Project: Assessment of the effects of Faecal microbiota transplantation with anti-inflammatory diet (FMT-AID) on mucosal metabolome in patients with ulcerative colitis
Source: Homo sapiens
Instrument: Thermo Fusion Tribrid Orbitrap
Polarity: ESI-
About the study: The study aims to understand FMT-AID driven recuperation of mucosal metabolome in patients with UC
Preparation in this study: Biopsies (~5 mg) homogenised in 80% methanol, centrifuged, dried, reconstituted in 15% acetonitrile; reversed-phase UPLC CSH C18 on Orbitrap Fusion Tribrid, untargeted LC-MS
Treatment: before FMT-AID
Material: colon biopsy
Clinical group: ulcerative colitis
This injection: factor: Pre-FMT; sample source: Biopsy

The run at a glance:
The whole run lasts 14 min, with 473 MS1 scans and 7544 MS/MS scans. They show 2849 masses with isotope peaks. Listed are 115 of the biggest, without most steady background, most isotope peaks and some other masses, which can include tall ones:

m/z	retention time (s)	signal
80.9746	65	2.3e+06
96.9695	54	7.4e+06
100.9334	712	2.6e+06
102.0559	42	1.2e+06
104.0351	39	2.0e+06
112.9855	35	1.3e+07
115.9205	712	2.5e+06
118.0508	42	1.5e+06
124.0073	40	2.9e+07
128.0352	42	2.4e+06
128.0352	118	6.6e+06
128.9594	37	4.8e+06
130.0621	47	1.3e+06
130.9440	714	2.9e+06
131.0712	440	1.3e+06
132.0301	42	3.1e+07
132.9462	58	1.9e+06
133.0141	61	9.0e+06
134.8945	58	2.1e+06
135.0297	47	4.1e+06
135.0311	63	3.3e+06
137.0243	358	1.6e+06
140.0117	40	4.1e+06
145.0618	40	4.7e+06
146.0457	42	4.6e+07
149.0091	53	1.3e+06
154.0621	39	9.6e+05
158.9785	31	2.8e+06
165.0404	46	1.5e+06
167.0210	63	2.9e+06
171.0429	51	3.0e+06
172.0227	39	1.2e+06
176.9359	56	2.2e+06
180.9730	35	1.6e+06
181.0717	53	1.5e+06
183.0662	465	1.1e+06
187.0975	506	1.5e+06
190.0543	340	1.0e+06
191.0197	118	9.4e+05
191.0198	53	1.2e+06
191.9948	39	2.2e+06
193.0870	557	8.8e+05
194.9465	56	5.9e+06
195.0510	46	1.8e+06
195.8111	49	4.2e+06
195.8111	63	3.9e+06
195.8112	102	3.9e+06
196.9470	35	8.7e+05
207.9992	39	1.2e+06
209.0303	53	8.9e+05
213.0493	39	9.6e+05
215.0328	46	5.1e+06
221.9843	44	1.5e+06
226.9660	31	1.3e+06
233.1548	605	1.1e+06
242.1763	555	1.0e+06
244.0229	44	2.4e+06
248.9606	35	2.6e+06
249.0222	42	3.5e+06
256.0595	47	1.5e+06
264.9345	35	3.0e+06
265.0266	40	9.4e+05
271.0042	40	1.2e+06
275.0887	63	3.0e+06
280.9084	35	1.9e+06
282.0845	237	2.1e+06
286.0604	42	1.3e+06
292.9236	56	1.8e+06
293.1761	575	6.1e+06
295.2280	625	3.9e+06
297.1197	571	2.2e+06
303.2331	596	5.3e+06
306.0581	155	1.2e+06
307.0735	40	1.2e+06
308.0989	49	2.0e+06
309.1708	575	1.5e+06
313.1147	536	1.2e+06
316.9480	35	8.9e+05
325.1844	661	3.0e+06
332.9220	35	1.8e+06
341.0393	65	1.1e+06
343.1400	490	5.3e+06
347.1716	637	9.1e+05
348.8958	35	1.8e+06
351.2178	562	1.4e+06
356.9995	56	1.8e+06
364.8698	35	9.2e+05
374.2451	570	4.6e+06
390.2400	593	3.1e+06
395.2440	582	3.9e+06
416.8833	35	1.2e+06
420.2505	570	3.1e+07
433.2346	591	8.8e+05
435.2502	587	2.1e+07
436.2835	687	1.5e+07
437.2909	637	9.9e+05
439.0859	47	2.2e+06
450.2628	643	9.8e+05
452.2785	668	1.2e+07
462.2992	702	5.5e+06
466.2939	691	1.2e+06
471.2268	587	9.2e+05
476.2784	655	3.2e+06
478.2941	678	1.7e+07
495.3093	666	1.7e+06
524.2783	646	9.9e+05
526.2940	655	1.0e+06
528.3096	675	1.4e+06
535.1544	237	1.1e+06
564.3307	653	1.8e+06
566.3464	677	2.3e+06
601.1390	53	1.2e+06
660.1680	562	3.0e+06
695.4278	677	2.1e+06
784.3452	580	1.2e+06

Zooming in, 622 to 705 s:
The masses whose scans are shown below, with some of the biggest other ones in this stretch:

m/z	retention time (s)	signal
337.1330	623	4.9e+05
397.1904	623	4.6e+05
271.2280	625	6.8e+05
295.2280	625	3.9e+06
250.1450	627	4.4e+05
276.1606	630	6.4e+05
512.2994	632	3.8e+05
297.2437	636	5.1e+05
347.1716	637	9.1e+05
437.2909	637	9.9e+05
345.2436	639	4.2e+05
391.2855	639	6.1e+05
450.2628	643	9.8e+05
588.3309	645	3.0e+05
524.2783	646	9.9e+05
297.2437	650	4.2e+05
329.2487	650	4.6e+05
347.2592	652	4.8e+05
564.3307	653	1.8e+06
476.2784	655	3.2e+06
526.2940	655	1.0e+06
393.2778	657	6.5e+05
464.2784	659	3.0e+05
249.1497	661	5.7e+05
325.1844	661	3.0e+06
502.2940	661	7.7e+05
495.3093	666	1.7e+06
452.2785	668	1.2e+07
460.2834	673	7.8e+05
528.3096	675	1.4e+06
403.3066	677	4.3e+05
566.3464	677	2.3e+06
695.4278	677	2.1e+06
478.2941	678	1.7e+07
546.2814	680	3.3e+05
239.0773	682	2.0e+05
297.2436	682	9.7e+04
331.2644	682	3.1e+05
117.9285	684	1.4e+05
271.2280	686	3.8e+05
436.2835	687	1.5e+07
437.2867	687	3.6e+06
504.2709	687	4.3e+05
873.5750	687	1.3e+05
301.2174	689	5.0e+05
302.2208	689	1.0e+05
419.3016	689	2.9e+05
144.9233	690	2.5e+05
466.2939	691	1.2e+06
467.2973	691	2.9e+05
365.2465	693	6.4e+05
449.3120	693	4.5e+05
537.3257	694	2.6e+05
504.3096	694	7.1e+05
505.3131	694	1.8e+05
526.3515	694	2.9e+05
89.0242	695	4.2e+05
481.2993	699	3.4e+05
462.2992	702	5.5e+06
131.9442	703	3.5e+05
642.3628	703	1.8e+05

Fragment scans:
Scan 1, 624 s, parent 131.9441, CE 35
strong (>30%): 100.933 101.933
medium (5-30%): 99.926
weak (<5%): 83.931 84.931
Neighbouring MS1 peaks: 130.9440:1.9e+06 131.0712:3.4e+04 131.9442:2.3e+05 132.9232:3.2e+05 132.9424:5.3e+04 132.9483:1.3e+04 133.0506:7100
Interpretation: Likely inorganic or metal-containing ion.

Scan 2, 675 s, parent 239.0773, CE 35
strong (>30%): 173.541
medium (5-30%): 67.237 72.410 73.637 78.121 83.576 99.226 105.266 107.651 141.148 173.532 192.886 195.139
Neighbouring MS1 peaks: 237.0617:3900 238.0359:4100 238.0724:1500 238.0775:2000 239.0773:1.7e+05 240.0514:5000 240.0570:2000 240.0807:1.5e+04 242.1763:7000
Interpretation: Ion formula probably C8H15O8-. Much of the strong signal is not assigned to this ion.

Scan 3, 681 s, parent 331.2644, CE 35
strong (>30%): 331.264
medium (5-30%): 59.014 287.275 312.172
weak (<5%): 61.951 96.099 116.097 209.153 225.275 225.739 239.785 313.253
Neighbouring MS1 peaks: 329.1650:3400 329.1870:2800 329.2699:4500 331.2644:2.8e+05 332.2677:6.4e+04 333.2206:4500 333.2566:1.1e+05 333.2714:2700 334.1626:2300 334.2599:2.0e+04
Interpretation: Tentatively the lipid FA 22:4 (C22H36O2, [M-H]-).

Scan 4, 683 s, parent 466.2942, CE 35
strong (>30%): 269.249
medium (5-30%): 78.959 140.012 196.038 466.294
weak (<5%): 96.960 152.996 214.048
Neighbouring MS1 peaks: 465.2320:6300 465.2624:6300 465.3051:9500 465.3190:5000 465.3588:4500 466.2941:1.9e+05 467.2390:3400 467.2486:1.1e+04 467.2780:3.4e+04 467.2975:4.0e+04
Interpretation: lysophosphatidylethanolamine; LPE 17:0; C22H46NO7P; [M-H]-.
Peak assignments: 78.959: O3P- | 140.012: C2H7NO4P- | 196.038: C5H11NO5P- | 269.249: C17H33O2- (C5H12NO5P lost) | 466.294: C22H45NO7P- (precursor)

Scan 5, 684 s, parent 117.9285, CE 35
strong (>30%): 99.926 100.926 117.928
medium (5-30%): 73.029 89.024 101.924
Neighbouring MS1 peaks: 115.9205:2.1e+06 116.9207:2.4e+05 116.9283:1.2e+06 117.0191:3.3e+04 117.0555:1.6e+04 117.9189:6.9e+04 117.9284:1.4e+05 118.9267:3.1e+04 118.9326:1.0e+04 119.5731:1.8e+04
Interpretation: Likely inorganic or metal-containing ion.

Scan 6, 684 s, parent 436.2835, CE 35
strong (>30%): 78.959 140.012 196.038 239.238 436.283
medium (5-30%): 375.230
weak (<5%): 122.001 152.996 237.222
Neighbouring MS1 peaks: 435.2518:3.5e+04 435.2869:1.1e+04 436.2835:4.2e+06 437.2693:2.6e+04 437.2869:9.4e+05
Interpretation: Composition C21H43NO6P-; not identified further.
Peak assignments: 78.959: O3P- | 122.001: C2H5NO3P- | 140.012: C2H7NO4P- | 152.996: C3H6O5P- | 196.038: C5H11NO5P- | 237.222: C16H29O- (C5H14NO5P lost) | 239.238: C16H31O- (C5H12NO5P lost) | 375.230: C19H36O5P- (C2H7NO lost) | 436.283: C21H43NO6P- (precursor)

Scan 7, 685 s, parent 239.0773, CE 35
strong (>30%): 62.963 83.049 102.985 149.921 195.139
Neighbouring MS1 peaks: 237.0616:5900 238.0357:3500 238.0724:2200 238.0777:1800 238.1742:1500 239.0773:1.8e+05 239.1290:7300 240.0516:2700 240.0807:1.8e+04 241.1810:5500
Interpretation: Ion formula probably C8H15O8-. Much of the strong signal is not assigned to this ion.

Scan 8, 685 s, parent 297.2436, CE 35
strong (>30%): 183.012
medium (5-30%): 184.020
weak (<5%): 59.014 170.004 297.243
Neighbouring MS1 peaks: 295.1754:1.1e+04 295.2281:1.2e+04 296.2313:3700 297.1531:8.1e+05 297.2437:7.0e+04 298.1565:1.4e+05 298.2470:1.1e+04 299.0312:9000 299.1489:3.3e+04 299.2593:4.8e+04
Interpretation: Ion C18H33O3-, likely [M-H]- of C18H34O3; structure open. The spectrum may be mixed.

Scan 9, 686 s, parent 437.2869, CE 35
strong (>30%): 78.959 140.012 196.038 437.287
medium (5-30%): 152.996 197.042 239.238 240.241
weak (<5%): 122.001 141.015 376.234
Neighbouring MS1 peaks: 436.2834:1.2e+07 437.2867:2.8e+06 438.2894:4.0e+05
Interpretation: Composition C21H43NO6P-; not identified further. Likely class: Glycerophospholipids. What was isolated is the M+1 isotope of that ion.

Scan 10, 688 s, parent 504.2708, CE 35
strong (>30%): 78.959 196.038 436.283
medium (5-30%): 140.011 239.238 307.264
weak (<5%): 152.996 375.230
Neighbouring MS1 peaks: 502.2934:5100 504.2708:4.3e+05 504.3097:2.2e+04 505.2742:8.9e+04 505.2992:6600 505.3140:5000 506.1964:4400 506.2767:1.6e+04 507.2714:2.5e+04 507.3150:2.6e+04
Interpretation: Comes out with scan 6, and the two masses fit one molecule, C21H44NO6P, as [M-H]- there and [M-H+HCOONa]- here. Likely the lipid LPE O-16:1 (C21H44NO6P, [M-H+HCOONa]-). This ion alone may not settle the call.
Peak assignments: 78.959: O3P- | 239.238: C16H31O- | 307.264: C20H35O2- | 375.230: C19H36O5P- (C3H8NNaO3 lost) | 436.283: C21H43NO6P- (CHNaO2 lost)

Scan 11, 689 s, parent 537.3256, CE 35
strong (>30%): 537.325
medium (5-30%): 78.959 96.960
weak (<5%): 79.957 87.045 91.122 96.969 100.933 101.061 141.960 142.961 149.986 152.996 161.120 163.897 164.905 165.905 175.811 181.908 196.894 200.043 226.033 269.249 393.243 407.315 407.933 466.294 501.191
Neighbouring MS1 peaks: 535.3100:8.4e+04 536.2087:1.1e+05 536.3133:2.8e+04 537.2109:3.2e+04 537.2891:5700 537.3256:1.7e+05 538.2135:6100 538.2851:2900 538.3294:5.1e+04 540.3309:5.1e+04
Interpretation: Composition C30H49O6S-; not identified further. A better scan would help confirm this.

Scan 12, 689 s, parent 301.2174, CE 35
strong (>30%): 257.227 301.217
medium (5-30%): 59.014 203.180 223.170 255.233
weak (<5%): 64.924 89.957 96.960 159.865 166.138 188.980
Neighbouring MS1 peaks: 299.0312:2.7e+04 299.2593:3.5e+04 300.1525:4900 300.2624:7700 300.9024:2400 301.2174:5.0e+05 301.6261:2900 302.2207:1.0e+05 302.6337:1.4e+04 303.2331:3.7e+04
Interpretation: Likely the lipid FA 20:5 (C20H30O2, [M-H]-).
Peak assignments: 59.014: C2H3O2- | 203.180: C15H23- (C5H6O2 lost) | 223.170: C14H23O2- (C6H6 lost) | 257.227: C19H29- (CO2 lost) | 301.217: C20H29O2- (precursor)

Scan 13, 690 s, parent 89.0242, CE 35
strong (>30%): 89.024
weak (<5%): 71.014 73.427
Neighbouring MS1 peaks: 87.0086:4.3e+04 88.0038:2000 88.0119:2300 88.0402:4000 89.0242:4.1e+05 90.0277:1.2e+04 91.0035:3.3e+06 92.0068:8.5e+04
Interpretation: Ion C3H5O3-, likely [M-H]- of C3H6O3; structure open. A better scan would help confirm this.
Peak assignments: 71.014: C3H3O2- (H2O lost) | 89.024: C3H5O3- (precursor)
Chance of each structure for C3H6O3 [M-H]-: Dihydroxyacetone, O=C(CO)CO, p=0.13 | Lactic acid, CC(O)C(=O)O, p=0.07 | something else, p=0.80

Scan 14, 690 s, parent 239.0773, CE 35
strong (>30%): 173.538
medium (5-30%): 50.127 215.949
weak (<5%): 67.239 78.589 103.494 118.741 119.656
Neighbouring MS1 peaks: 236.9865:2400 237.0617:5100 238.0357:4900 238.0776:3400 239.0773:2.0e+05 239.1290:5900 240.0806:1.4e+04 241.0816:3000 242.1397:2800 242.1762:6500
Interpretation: Composition C8H15O8-; not identified further. A better scan would help confirm this. Much of the strong signal is not assigned to this ion.

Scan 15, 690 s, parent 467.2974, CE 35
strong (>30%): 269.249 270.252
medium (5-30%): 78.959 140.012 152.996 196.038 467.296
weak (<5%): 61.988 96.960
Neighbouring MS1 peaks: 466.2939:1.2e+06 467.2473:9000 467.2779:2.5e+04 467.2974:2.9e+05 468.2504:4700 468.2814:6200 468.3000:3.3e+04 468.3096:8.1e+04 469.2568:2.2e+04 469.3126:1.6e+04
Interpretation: Composition C22H45NO7P-; not identified further. What was isolated is the M+1 isotope of that ion.

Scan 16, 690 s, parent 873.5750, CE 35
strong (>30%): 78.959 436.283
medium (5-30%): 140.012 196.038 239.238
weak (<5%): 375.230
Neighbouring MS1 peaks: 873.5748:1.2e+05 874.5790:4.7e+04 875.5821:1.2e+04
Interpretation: Elutes with scan 10, and together they fit one molecule, C21H44NO6P, as [M-H+HCOONa]- there and [2M-H]- here. So this ion is probably C42H87N2O12P2-.
Peak assignments: 78.959: O3P- | 140.012: C2H7NO4P- | 196.038: C5H11NO5P- | 239.238: C16H31O- | 436.283: C21H43NO6P-

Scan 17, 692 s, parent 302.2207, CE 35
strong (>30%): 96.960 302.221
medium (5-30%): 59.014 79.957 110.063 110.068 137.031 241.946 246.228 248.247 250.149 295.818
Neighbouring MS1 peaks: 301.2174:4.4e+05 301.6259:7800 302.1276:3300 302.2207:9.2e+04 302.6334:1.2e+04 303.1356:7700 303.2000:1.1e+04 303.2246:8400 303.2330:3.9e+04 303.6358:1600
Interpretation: Composition C20H29O2-; not identified further. What was isolated is the M+1 isotope of that ion.

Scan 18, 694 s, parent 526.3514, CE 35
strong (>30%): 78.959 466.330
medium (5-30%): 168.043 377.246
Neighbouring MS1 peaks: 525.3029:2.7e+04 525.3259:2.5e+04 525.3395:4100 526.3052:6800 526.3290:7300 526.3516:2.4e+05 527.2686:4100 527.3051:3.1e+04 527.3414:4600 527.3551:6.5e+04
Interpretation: Tentatively the lipid LPC O-16:0 (C24H52NO6P, [M+HCOO]-).
Peak assignments: 78.959: O3P- | 168.043: C4H11NO4P- | 377.246: C19H38O5P- (C6H15NO3 lost) | 466.330: C23H49NO6P- (C2H4O2 lost)

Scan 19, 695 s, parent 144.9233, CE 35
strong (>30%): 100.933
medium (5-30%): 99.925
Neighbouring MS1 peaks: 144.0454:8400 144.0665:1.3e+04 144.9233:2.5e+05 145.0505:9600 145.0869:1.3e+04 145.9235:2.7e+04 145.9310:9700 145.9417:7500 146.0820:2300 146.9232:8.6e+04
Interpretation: Likely inorganic or metal-containing ion.

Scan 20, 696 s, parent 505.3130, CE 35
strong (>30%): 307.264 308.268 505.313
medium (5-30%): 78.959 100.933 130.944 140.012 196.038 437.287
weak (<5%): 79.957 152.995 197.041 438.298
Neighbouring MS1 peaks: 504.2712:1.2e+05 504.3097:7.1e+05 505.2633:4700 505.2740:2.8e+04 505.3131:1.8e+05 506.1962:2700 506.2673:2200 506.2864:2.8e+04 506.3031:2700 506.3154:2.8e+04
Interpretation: Composition C25H47NO7P-; not identified further. What was isolated is the M+1 isotope of that ion.

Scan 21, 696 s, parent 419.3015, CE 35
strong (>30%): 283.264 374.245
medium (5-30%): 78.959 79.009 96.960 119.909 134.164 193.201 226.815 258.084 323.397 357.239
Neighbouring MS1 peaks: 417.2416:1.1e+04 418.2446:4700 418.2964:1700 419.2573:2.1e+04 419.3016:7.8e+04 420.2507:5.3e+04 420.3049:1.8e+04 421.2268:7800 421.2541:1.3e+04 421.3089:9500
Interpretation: Ion formula probably C22H43O7-. A better scan would help confirm this.

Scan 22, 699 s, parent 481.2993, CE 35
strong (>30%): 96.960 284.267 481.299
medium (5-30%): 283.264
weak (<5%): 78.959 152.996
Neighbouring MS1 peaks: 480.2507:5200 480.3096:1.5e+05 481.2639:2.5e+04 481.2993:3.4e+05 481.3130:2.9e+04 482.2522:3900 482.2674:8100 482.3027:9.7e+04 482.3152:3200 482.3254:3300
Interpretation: Ion C27H45O5S-, likely [M-H]- of C27H46O5S; structure open. Likely class: Steroids and steroid derivatives.
Peak assignments: 96.960: HO4S- | 283.264: C18H35O2- (C9H10O3S lost) | 481.299: C27H45O5S- (precursor)
Chance of each structure for C27H46O5S [M-H]-: larsucosterol, CC(CCCC(C)(C)O)C1CCC2C3CC=C4CC(OS(=O)(=O)O)CCC4(C)C3CCC12C, p=0.45 | CC(C)CCCC(C)C1CCC2C3CC4OC45CC(OS(=O)(=O)O)CCC5(C)C3CCC12C, p=0.07 | hydroxycholesterol 3-sulfate, CC(C)C(O)CCC(C)C1CCC2C3CC=C4CC(OS(=O)(=O)O)CCC4(C)C3CCC12C, p=0.05 | hydroxycholesterol 24-sulfate, CC(C)C(CCC(C)C1CCC2C3CC=C4CC(O)CCC4(C)C3CCC12C)OS(=O)(=O)O, p=0.04 | CC(C)CCCC(C)C1CCC2C3C(O)C=C4CC(OS(=O)(=O)O)CCC4(C)C3CCC12C, p=0.04 | something else, p=0.35

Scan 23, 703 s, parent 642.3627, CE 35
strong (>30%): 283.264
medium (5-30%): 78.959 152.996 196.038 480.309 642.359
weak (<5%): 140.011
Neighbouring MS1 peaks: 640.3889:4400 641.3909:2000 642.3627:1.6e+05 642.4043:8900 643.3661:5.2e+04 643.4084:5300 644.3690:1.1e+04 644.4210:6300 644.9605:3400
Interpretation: Composition C29H57NO12P-; not identified further. Likely class: Glycerophospholipids.
Peak assignments: 78.959: O3P- | 152.996: C3H6O5P- | 196.038: C5H11NO5P- | 283.264: C18H35O2- | 480.309: C23H47NO7P- (C6H10O5 lost) | 642.359: C29H57NO12P- (precursor)

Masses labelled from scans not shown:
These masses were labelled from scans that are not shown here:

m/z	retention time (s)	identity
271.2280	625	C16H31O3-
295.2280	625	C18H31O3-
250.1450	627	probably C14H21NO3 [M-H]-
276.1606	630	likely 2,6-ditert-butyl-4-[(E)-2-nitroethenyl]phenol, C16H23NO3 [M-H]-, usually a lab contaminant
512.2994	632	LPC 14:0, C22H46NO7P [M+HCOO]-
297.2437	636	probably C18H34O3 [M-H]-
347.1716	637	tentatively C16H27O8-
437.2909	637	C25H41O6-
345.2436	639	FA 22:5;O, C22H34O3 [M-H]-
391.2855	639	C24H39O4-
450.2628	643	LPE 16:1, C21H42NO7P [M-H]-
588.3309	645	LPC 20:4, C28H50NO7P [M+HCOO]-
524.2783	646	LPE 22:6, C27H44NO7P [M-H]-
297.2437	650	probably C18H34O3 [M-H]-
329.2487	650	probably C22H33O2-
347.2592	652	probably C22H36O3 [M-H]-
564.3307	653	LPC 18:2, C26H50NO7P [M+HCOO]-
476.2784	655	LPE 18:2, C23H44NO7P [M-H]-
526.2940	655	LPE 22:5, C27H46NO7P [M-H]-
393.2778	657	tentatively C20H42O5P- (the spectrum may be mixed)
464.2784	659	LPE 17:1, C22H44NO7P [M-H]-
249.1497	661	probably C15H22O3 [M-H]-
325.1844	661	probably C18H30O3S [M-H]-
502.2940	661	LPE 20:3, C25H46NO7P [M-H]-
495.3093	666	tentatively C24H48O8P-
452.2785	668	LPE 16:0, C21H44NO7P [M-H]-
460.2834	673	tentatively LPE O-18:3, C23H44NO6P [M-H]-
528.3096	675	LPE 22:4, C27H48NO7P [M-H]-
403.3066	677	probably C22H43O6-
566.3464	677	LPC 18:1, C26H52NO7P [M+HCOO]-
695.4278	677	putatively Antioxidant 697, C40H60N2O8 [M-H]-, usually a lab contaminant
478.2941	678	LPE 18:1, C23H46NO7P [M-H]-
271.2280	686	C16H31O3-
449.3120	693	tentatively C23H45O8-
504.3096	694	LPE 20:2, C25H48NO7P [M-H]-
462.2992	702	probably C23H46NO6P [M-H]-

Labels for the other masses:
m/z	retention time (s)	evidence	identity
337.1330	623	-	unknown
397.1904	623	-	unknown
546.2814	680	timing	probably [M-H+HCOONa]- of the molecule that gives 478.2941 (LPE 18:1)
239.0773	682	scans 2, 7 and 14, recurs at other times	tentatively C8H15O8- (the spectrum may be mixed) (perhaps background, or a peak's tail)
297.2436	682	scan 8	probably C18H34O3 [M-H]- (the spectrum may be mixed)
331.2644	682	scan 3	tentatively FA 22:4, C22H36O2 [M-H]-
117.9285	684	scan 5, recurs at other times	probably an inorganic or metal-containing ion (perhaps background, or a peak's tail)
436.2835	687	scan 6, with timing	probably [M-H]- of the molecule that gives 504.2709 (likely LPE O-16:1)
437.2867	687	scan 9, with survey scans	probably an isotope peak of 436.2835
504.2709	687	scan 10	likely LPE O-16:1, C21H44NO6P [M-H+HCOONa]-
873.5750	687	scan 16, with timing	probably [2M-H]- of the molecule that gives 504.2709 (likely LPE O-16:1)
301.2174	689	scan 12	likely FA 20:5, C20H30O2 [M-H]-
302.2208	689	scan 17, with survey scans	probably an isotope peak of 301.2174
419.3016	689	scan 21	tentatively C22H43O7-
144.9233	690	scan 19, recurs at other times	probably an inorganic or metal-containing ion (perhaps background, or a peak's tail)
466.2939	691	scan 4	LPE 17:0, C22H46NO7P [M-H]-
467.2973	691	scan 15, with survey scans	probably an isotope peak of 466.2939
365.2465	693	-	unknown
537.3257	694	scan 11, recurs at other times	probably C30H49O6S- (perhaps background, or a peak's tail)
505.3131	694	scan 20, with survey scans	probably an isotope peak of 504.3096
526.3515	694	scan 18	tentatively LPC O-16:0, C24H52NO6P [M+HCOO]-
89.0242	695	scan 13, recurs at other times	probably C3H6O3 [M-H]- (perhaps background, or a peak's tail)
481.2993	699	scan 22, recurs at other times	probably C27H46O5S [M-H]- (perhaps background, or a peak's tail)
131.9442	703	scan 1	probably an inorganic or metal-containing ion
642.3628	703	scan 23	C29H57NO12P-

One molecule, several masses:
- At 678 s, 2 masses probably come from one molecule, LPE 18:1 (C23H46NO7P): 478.2941 [M-H]- and 546.2814 [M-H+HCOONa]-.
- At 687 s, 3 masses probably come from one molecule, likely LPE O-16:1 (C21H44NO6P): 504.2709 [M-H+HCOONa]-, 436.2835 [M-H]- and 873.5750 [2M-H]-.